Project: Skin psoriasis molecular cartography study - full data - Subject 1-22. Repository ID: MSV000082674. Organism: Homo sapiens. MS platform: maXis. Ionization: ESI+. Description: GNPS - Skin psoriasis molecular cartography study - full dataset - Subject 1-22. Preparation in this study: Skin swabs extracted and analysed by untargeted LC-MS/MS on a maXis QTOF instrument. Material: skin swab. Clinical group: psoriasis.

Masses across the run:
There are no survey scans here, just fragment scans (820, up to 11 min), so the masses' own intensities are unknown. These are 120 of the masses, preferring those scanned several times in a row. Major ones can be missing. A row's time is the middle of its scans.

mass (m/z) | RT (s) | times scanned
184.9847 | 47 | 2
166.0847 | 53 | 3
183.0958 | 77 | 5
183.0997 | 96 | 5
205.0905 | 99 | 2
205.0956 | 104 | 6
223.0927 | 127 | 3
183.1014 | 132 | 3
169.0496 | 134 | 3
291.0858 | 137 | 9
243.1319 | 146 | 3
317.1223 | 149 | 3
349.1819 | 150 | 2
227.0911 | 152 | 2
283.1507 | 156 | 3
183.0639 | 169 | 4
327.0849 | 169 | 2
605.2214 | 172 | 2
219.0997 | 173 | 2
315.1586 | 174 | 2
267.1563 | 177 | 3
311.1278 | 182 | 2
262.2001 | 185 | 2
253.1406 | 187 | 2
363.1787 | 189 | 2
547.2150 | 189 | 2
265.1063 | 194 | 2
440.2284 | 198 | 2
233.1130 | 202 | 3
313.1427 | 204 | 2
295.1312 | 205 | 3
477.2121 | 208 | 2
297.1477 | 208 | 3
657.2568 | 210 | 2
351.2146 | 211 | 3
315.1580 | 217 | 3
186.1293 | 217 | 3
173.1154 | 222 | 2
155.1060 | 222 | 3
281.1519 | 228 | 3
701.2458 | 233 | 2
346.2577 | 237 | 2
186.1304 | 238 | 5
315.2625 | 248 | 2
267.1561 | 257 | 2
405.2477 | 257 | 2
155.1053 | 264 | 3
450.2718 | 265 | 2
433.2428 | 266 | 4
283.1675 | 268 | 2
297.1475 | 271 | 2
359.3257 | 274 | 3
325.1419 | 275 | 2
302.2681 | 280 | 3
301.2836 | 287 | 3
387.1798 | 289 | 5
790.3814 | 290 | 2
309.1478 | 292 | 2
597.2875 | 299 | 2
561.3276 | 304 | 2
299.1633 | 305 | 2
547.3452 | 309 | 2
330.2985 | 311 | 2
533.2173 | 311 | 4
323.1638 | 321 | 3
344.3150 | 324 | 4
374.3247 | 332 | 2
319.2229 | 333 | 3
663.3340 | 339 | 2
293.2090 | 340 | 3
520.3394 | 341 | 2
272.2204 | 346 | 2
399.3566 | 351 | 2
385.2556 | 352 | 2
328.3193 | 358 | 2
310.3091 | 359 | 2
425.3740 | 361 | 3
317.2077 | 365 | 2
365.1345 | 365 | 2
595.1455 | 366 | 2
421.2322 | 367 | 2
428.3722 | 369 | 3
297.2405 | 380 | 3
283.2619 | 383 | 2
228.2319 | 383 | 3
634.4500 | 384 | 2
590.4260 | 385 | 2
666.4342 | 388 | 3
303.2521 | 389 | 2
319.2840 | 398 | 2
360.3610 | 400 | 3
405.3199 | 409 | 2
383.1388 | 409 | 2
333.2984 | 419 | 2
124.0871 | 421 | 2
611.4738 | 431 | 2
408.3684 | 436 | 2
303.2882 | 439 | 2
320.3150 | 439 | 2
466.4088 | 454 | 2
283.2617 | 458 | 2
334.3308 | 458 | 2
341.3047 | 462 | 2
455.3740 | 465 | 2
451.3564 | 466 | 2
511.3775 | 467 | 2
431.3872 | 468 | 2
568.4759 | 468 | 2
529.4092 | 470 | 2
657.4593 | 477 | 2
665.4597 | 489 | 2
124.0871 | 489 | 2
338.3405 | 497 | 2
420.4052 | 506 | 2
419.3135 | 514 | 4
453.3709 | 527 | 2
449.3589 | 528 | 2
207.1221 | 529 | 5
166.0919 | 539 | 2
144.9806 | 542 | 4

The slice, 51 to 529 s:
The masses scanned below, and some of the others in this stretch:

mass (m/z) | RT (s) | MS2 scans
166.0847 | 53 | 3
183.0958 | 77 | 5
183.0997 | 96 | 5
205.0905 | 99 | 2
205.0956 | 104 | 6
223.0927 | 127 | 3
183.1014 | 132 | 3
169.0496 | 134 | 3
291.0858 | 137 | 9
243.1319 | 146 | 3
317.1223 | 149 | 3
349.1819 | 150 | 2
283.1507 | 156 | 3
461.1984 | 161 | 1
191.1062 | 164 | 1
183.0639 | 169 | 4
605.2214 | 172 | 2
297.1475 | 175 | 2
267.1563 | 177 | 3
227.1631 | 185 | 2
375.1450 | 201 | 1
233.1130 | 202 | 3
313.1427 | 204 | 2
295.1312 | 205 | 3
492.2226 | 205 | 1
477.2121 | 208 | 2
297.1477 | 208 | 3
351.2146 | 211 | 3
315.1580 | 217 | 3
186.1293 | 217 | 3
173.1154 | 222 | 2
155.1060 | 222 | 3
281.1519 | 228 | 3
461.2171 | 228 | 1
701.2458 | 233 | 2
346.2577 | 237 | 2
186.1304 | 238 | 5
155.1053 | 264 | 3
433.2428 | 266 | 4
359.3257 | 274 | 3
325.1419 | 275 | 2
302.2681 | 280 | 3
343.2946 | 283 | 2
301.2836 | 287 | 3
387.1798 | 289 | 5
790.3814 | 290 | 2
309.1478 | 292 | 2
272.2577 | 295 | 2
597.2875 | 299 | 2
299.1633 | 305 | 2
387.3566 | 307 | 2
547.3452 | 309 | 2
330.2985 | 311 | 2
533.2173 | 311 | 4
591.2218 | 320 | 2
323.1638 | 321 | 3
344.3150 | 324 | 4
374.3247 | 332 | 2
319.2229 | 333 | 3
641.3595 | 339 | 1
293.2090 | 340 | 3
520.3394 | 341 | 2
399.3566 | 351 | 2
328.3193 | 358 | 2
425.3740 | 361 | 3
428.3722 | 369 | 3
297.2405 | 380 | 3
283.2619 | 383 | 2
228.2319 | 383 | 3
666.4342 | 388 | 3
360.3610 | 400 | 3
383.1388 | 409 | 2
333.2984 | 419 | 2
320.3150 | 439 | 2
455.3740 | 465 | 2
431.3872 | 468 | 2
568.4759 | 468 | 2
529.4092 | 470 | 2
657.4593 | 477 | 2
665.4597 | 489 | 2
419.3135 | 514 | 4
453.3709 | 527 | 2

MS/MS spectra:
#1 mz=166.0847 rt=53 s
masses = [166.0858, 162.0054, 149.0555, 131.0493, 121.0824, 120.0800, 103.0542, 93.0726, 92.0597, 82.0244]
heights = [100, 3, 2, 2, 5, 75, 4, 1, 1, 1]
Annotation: Composition C9H12NO2+; not identified further. Confidence 1.00. Likely class: Carboxylic acids and derivatives.
Fragment ions: 103.0542 = C8H7+ (CH5NO2 lost) | 120.0800 = C8H10N+ (CH2O2 lost) | 166.0858 = C9H12NO2+ precursor

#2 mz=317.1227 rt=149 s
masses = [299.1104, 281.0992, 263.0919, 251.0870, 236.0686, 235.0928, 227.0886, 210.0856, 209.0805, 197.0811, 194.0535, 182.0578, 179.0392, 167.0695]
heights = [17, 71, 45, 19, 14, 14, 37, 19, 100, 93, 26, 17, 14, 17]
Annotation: C14H21O8+; most likely C14H20O8 as [M+H]+. No structure assigned. Confidence 0.96.
Fragment ions: 167.0695 = C9H11O3+ | 182.0578 = C9H10O4+• | 197.0811 = C10H13O4+ | 209.0805 = C11H13O4+ | 236.0686 = C12H12O5+• | 263.0919 = C14H15O5+ (3 H2O lost) | 299.1104 = C14H19O7+ (H2O lost)

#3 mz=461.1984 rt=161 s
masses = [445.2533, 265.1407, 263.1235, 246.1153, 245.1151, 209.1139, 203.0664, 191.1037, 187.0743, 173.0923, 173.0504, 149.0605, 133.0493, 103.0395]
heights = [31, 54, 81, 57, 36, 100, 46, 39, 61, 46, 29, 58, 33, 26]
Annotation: Composition C21H33O11+; not identified further. This scan alone may not settle the call. Some main peaks are unassigned, so the spectrum may be mixed.

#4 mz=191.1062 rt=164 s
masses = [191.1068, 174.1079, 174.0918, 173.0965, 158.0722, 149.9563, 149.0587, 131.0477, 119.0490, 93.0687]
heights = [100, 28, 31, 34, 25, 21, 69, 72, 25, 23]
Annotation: Composition C12H15O2+; not identified further. Confidence 1.00.
Fragment ions: 93.0687 = C7H9+ (C5H6O2 lost) | 119.0490 = C8H7O+ (C4H8O lost) | 149.0587 = C9H9O2+ (C3H6 lost) | 158.0722 = C11H10O+• | 173.0965 = C12H13O+ (H2O lost) | 191.1068 = C12H15O2+ precursor

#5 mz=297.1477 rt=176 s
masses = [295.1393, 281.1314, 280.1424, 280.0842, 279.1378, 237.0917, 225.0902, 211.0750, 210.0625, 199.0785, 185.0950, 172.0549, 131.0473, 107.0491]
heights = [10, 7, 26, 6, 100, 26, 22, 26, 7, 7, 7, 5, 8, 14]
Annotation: C19H21O3+; most likely C19H20O3 as [M+H]+. No structure assigned. Confidence 0.90.
Candidates for C19H20O3 [M+H]+, with the chance of each: Acerogenin L, O=C1CCCCc2ccc(cc2)Oc2cc(ccc2O)CC1, p=11% | Oc1ccc2cc1Oc1ccc(cc1)CCC(O)CCC=C2 (in silico), p=5% | something else, p=84%
Fragment ions: 107.0491 = C7H7O+ | 185.0950 = C13H13O+ | 211.0750 = C14H11O2+ (C5H10O lost) | 225.0902 = C15H13O2+ (C4H8O lost) | 237.0917 = C16H13O2+ (C3H8O lost) | 279.1378 = C19H19O2+ (H2O lost)

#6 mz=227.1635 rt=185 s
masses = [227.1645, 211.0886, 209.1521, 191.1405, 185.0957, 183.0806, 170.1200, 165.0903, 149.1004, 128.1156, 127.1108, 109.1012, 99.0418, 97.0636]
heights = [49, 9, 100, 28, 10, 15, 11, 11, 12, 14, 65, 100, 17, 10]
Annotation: C13H23O3+; most likely C13H22O3 as [M+H]+. No structure assigned. Confidence 0.91.
Fragment ions: 97.0636 = C6H9O+ | 109.1012 = C8H13+ | 127.1108 = C8H15O+ | 165.0903 = C10H13O2+ | 209.1521 = C13H21O2+ (H2O lost) | 227.1645 = C13H23O3+ precursor

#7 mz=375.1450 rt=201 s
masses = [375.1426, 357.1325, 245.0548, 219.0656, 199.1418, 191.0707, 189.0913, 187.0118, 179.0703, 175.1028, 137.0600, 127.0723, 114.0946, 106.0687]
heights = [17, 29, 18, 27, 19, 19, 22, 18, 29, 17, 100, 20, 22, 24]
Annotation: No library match. Formula: undetermined. Losses from the precursor: H2O to 357.1325.

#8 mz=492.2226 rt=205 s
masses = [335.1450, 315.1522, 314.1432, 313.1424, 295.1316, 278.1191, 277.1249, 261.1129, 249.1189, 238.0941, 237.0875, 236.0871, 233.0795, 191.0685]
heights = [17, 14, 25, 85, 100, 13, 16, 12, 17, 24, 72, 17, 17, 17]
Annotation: Best ion formula, uncertain: C25H34NO9+. Confidence 0.57.
Fragment ions: 233.0795 = C13H13O4+ | 261.1129 = C15H17O4+ | 295.1316 = C19H19O3+ | 313.1424 = C19H21O4+

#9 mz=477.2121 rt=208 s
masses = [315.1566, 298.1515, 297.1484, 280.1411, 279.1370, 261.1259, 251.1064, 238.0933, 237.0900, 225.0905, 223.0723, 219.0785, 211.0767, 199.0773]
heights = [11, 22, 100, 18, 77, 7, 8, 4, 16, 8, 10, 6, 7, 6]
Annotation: C25H33O9+; most likely C25H32O9 as [M+H]+. No structure assigned. Confidence 0.97.
Fragment ions: 211.0767 = C14H11O2+ | 225.0905 = C15H13O2+ | 237.0900 = C16H13O2+ | 251.1064 = C17H15O2+ | 261.1259 = C19H17O+ | 279.1370 = C19H19O2+ | 297.1484 = C19H21O3+ | 315.1566 = C19H23O4+

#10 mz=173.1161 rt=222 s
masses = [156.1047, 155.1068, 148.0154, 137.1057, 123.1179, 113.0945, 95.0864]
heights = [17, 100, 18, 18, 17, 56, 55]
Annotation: C9H17O3+; most likely C9H16O3 as [M+H]+. No structure assigned. Confidence 0.92.
Fragment ions: 95.0864 = C7H11+ (C2H6O3 lost) | 155.1068 = C9H15O2+ (H2O lost)

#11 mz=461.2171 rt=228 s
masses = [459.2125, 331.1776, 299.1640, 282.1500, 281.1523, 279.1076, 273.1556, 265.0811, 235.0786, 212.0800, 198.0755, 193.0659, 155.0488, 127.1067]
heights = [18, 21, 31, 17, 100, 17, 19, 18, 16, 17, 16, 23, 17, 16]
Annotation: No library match. Formula: undetermined. Losses from the precursor: C6H10O5 to 299.1640, C6H12O6 to 281.1523.

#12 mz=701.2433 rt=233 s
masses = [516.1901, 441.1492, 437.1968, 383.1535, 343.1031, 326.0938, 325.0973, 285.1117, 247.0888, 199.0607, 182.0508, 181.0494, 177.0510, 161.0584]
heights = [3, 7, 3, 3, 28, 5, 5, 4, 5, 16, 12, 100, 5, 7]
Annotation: C35H41O15+; most likely C35H40O15 as [M+H]+. No structure assigned. Confidence 0.76.
Candidates for C35H40O15 [M+H]+, with the chance of each: COc1cc(C2OCC3C(c4ccc(OC5OC(COC(=O)c6cc(OC)c(O)c(OC)c6)C(O)C(O)C5O)c(OC)c4)OCC23)ccc1O (in silico), p=19% | something else, p=81%
Fragment ions: 161.0584 = C10H9O2+ | 181.0494 = C9H9O4+ | 199.0607 = C9H11O5+ | 285.1117 = C17H17O4+ | 343.1031 = C15H19O9+

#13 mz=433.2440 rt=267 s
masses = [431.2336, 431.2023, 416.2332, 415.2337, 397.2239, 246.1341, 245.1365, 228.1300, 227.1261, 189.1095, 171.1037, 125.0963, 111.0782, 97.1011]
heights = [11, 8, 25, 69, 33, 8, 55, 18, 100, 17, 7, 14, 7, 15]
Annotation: Best ion formula, uncertain: C21H37O9+.
Fragment ions: 97.1011 = C7H13+ | 125.0963 = C8H13O+ | 227.1261 = C12H19O4+ | 245.1365 = C12H21O5+ | 397.2239 = C21H33O7+ (2 H2O lost) | 415.2337 = C21H35O8+ (H2O lost)

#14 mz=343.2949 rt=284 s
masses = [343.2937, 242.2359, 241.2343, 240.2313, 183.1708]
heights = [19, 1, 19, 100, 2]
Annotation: Composition C19H39N2O3+; not identified further. Confidence 1.00. Likely class: Carboxylic acids and derivatives.
Fragment ions: 240.2313 = C15H30NO+ | 343.2937 = C19H39N2O3+ precursor

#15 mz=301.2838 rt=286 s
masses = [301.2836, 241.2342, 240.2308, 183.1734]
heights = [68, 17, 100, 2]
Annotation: [M+H]+ of C17H36N2O2; probably lauramidopropyl dimethylamine oxide, CCCCCCCCCCCC(=O)NCCC[N+](C)(C)[O-] or a near isomer. Confidence 0.76. Likely class: Fatty Acyls.
Fragment ions: 240.2308 = C15H30NO+ (C2H7NO lost) | 301.2836 = C17H37N2O2+ precursor

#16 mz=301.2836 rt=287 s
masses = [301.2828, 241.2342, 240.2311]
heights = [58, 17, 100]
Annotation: C17H37N2O2+; most likely C17H36N2O2 as [M+H]+. No structure assigned. Confidence 0.97.
Candidates for C17H36N2O2 [M+H]+, with the chance of each: lauramidopropyl dimethylamine oxide, CCCCCCCCCCCC(=O)NCCC[N+](C)(C)[O-], p=50% | something else, p=50%
Fragment ions: 240.2311 = C15H30NO+ (C2H7NO lost) | 301.2828 = C17H37N2O2+ precursor

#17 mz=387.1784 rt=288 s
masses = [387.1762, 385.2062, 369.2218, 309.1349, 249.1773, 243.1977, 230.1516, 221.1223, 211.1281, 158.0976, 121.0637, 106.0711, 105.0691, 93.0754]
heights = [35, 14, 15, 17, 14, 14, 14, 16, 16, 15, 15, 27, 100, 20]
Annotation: Composition C22H27O6+; not identified further. This scan alone may not settle the call. Some main peaks are unassigned, so the spectrum may be mixed.

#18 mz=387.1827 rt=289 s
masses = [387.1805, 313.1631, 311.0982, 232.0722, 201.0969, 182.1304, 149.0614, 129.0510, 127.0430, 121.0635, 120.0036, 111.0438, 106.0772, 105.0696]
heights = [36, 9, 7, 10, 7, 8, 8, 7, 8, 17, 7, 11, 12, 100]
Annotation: C22H27O6+; most likely C22H26O6 as [M+H]+. No structure assigned. This scan alone may not settle the call. Confidence 0.77.
Candidates for C22H26O6 [M+H]+, with the chance of each: Cc1ccc(C2OC3COC(c4ccc(C)cc4)OC3C(C(O)CO)O2)cc1, p=42% | Cc1ccccc1C1OC2COC(c3ccccc3C)OC2C(C(O)CO)O1, p=6% | Cc1ccc(C2OCC(C3OC(c4ccc(C)cc4)OC3C(O)CO)O2)cc1, p=3% | Cc1ccc(C2OCC(C(O)C(O)C3COC(c4ccc(C)cc4)O3)O2)cc1, p=3% | something else, p=46%
Fragment ions: 105.0696 = C8H9+ | 106.0772 = C8H10+• | 111.0438 = C6H7O2+ | 121.0635 = C8H9O+ | 232.0722 = C13H12O4+• | 387.1805 = C22H27O6+ precursor

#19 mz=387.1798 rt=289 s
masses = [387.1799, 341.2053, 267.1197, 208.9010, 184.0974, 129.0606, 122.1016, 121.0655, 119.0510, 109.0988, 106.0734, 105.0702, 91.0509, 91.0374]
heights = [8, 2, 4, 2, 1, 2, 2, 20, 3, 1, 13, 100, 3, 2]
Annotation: C22H27O6+; most likely C22H26O6 as [M+H]+. No structure assigned. This scan alone may not settle the call. Confidence 0.77.
Candidates for C22H26O6 [M+H]+, with the chance of each: Cc1ccc(C2OC3COC(c4ccc(C)cc4)OC3C(C(O)CO)O2)cc1, p=42% | Cc1ccccc1C1OC2COC(c3ccccc3C)OC2C(C(O)CO)O1, p=6% | Cc1ccc(C2OCC(C3OC(c4ccc(C)cc4)OC3C(O)CO)O2)cc1, p=3% | Cc1ccc(C2OCC(C(O)C(O)C3COC(c4ccc(C)cc4)O3)O2)cc1, p=3% | something else, p=46%
Fragment ions: 105.0702 = C8H9+ | 121.0655 = C8H9O+ | 387.1799 = C22H27O6+ precursor

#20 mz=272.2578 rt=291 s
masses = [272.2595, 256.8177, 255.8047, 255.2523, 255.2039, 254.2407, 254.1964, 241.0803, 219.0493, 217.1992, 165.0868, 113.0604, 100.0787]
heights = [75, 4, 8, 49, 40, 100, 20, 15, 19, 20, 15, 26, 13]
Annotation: Best ion formula, uncertain: C16H34NO2+. Some main peaks are unassigned, so the spectrum may be mixed.

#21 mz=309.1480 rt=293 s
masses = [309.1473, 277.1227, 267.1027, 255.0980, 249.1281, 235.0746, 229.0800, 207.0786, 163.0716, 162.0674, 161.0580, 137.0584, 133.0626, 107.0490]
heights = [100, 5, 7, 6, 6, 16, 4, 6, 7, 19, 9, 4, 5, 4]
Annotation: Best ion formula, uncertain: C20H21O3+. This scan alone may not settle the call. Confidence 0.80.
Fragment ions: 107.0490 = C7H7O+ | 137.0584 = C8H9O2+ | 162.0674 = C10H10O2+• | 235.0746 = C16H11O2+ (C4H10O lost) | 249.1281 = C18H17O+ (C2H4O2 lost) | 267.1027 = C17H15O3+ (C3H6 lost) | 277.1227 = C19H17O2+ (CH4O lost) | 309.1473 = C20H21O3+ precursor

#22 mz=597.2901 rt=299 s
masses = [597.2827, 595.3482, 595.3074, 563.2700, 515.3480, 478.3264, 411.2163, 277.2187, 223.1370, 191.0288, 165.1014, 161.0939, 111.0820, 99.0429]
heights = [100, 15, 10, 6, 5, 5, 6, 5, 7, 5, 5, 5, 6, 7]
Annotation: Best ion formula, uncertain: C28H46NaO12+. This ion alone may not settle the call.

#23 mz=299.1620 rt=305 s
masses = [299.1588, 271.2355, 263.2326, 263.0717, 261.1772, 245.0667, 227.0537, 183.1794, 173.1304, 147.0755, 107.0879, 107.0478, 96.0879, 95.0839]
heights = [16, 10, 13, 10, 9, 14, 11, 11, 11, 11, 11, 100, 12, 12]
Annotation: Composition C19H23O3+; not identified further. This scan alone may not settle the call.

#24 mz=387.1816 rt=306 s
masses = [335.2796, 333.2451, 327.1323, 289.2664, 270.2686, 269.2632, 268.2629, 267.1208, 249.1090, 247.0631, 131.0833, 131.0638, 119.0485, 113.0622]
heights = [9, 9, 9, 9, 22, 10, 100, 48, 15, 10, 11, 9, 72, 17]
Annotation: Best ion formula, uncertain: C22H27O6+. This scan alone may not settle the call.

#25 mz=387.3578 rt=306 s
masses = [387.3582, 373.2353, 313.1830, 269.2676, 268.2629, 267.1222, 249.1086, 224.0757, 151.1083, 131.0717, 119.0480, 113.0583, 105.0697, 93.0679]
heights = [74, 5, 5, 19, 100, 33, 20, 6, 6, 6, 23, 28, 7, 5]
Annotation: Tentatively CCCCCCCCCCCCCC(=O)NCCC[N+](C)(C)CC(O)CO or a related isomer (C22H47N2O3, [M]+). Confidence 0.68.
Fragment ions: 105.0697 = C8H9+ | 119.0480 = C8H7O+ | 151.1083 = C5H15N2O3+ | 268.2629 = C17H34NO+ | 387.3582 = C22H47N2O3+ precursor

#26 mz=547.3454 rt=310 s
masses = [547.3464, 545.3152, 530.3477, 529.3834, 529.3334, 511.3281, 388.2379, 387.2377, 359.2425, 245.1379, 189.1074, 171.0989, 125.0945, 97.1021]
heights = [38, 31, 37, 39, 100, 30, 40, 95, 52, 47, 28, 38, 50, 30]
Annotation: Best ion formula, uncertain: C28H51O10+. This scan alone may not settle the call. Some main peaks are unassigned, so the spectrum may be mixed.

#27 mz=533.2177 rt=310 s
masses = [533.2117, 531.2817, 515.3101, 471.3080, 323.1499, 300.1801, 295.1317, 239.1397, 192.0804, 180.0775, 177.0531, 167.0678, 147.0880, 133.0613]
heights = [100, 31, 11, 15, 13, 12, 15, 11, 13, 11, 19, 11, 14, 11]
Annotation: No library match. Formula: undetermined.

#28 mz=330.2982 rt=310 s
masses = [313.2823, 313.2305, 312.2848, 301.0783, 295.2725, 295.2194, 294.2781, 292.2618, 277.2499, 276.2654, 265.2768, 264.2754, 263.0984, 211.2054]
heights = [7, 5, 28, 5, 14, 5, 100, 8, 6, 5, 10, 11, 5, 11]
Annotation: Best ion formula, uncertain: C19H40NO3+. Confidence 0.57.
Fragment ions: 211.2054 = C14H27O+ | 294.2781 = C19H36NO+ (2 H2O lost)

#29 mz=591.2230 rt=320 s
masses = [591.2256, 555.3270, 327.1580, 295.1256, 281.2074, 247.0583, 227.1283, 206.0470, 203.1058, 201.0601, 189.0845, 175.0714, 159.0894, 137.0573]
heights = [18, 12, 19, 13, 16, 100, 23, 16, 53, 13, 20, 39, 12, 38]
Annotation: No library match. Formula: undetermined.

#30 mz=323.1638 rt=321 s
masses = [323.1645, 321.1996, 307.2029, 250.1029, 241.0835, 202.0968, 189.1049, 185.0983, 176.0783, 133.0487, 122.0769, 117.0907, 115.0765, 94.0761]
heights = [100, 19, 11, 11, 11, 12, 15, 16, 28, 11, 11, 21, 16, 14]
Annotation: Composition C21H23O3+; not identified further. This scan alone may not settle the call. Some main peaks are unassigned, so the spectrum may be mixed.

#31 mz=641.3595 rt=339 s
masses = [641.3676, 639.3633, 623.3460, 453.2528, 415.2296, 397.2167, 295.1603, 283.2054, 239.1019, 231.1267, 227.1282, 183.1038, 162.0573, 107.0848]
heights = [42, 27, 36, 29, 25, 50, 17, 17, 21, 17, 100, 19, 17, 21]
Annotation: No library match. Tentative formulas, best first: C36H53N2O6S+, score 0.09. Losses from the precursor: H2O to 623.3460.

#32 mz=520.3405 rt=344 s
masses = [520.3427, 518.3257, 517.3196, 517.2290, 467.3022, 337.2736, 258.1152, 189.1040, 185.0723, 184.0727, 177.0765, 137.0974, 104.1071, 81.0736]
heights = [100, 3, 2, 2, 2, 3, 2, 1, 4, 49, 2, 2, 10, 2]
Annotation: [M+H]+ of LPC 18:2, C26H50NO7P (rule-based lipid annotation).
Fragment ions: 104.1071 = C5H14NO+ | 184.0727 = C5H15NO4P+ | 337.2736 = C21H37O3+ | 520.3427 = C26H51NO7P+ precursor

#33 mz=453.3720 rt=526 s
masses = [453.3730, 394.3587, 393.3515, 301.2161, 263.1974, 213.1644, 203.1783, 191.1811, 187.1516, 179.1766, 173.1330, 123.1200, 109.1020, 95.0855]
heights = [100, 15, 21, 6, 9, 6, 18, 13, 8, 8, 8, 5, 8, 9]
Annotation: Composition C31H49O2+; not identified further. Confidence 0.94.
Fragment ions: 95.0855 = C7H11+ | 109.1020 = C8H13+ | 173.1330 = C13H17+ | 203.1783 = C15H23+ | 213.1644 = C16H21+ | 301.2161 = C20H29O2+ | 393.3515 = C29H45+ (C2H4O2 lost) | 394.3587 = C29H46+• | 453.3730 = C31H49O2+ precursor

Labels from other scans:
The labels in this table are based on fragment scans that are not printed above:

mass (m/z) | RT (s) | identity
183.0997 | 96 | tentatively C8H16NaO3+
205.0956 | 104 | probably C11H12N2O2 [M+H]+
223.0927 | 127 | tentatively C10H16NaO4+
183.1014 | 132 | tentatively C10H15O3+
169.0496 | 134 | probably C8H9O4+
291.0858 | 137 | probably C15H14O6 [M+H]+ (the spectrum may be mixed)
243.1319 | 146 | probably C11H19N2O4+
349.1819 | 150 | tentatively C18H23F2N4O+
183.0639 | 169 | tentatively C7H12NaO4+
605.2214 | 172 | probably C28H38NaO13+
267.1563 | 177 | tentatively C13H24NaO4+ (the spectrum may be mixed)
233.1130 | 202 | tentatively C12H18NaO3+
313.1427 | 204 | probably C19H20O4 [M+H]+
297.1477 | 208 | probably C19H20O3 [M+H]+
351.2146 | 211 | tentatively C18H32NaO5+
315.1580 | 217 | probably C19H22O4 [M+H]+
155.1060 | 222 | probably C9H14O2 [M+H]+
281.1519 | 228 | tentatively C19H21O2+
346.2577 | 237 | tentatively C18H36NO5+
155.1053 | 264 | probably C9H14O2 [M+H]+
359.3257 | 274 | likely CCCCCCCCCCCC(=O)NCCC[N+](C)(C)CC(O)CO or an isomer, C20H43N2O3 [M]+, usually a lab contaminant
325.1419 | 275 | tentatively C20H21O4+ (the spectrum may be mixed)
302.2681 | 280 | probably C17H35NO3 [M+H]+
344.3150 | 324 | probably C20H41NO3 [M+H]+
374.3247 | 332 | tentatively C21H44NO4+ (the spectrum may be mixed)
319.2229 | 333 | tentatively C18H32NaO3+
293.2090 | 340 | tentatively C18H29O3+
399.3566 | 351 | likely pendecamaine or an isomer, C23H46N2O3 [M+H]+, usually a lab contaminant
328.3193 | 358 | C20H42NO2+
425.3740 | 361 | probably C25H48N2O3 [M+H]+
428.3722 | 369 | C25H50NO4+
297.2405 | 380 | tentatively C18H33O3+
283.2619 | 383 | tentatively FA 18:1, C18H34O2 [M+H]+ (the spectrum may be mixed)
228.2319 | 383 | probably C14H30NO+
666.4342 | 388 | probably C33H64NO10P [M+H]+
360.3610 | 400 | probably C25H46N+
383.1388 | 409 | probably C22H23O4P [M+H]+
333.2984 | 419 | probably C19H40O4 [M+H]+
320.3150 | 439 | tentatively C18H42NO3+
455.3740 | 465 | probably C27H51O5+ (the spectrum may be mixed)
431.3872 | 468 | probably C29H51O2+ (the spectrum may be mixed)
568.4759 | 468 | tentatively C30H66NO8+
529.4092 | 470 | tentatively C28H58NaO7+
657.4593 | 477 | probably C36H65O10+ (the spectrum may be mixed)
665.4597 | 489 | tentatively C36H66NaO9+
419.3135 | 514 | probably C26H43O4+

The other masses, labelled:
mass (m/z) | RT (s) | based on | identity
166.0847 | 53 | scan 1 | C9H12NO2+
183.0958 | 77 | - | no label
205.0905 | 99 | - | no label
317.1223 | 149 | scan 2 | probably C14H20O8 [M+H]+
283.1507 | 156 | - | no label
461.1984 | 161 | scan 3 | probably C21H33O11+ (the spectrum may be mixed)
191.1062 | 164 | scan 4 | C12H15O2+
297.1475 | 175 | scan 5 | probably C19H20O3 [M+H]+
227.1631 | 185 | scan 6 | probably C13H22O3 [M+H]+
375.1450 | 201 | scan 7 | no label
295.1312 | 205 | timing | probably [M+H-H2O]+ of the molecule that gives 313.1427 (C19H20O4)
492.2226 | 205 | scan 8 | tentatively C25H34NO9+
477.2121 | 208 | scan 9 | probably C25H32O9 [M+H]+
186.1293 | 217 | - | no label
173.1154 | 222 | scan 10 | probably C9H16O3 [M+H]+
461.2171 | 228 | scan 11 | no label
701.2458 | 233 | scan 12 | probably C35H40O15 [M+H]+
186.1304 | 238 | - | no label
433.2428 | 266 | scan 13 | tentatively C21H37O9+
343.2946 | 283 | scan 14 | C19H39N2O3+
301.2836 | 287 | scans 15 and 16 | likely lauramidopropyl dimethylamine oxide or an isomer, C17H36N2O2 [M+H]+, usually a lab contaminant
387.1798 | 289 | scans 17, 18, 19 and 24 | probably C22H26O6 [M+H]+
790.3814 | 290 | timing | probably [2M+NH4]+ of the molecule that gives 387.1798 (C22H26O6)
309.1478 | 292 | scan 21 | tentatively C20H21O3+
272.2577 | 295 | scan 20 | tentatively C16H34NO2+ (the spectrum may be mixed)
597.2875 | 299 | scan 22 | tentatively C28H46NaO12+
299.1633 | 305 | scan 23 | probably C19H23O3+
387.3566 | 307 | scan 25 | tentatively CCCCCCCCCCCCCC(=O)NCCC[N+](C)(C)CC(O)CO or an isomer, C22H47N2O3 [M]+, usually a lab contaminant
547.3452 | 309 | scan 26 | tentatively C28H51O10+ (the spectrum may be mixed)
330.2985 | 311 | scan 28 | tentatively C19H40NO3+
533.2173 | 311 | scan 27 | no label
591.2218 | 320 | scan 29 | no label
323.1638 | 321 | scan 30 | probably C21H23O3+ (the spectrum may be mixed)
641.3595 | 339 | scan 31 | no label
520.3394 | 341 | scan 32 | LPC 18:2, C26H50NO7P [M+H]+
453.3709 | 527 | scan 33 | C31H49O2+

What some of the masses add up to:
- At 204 s, 2 masses probably come from one molecule, C19H20O4: 313.1427 [M+H]+ and 295.1312 [M+H-H2O]+.
- At 289 s, 2 masses probably come from one molecule, C22H26O6: 387.1798 [M+H]+ and 790.3814 [2M+NH4]+.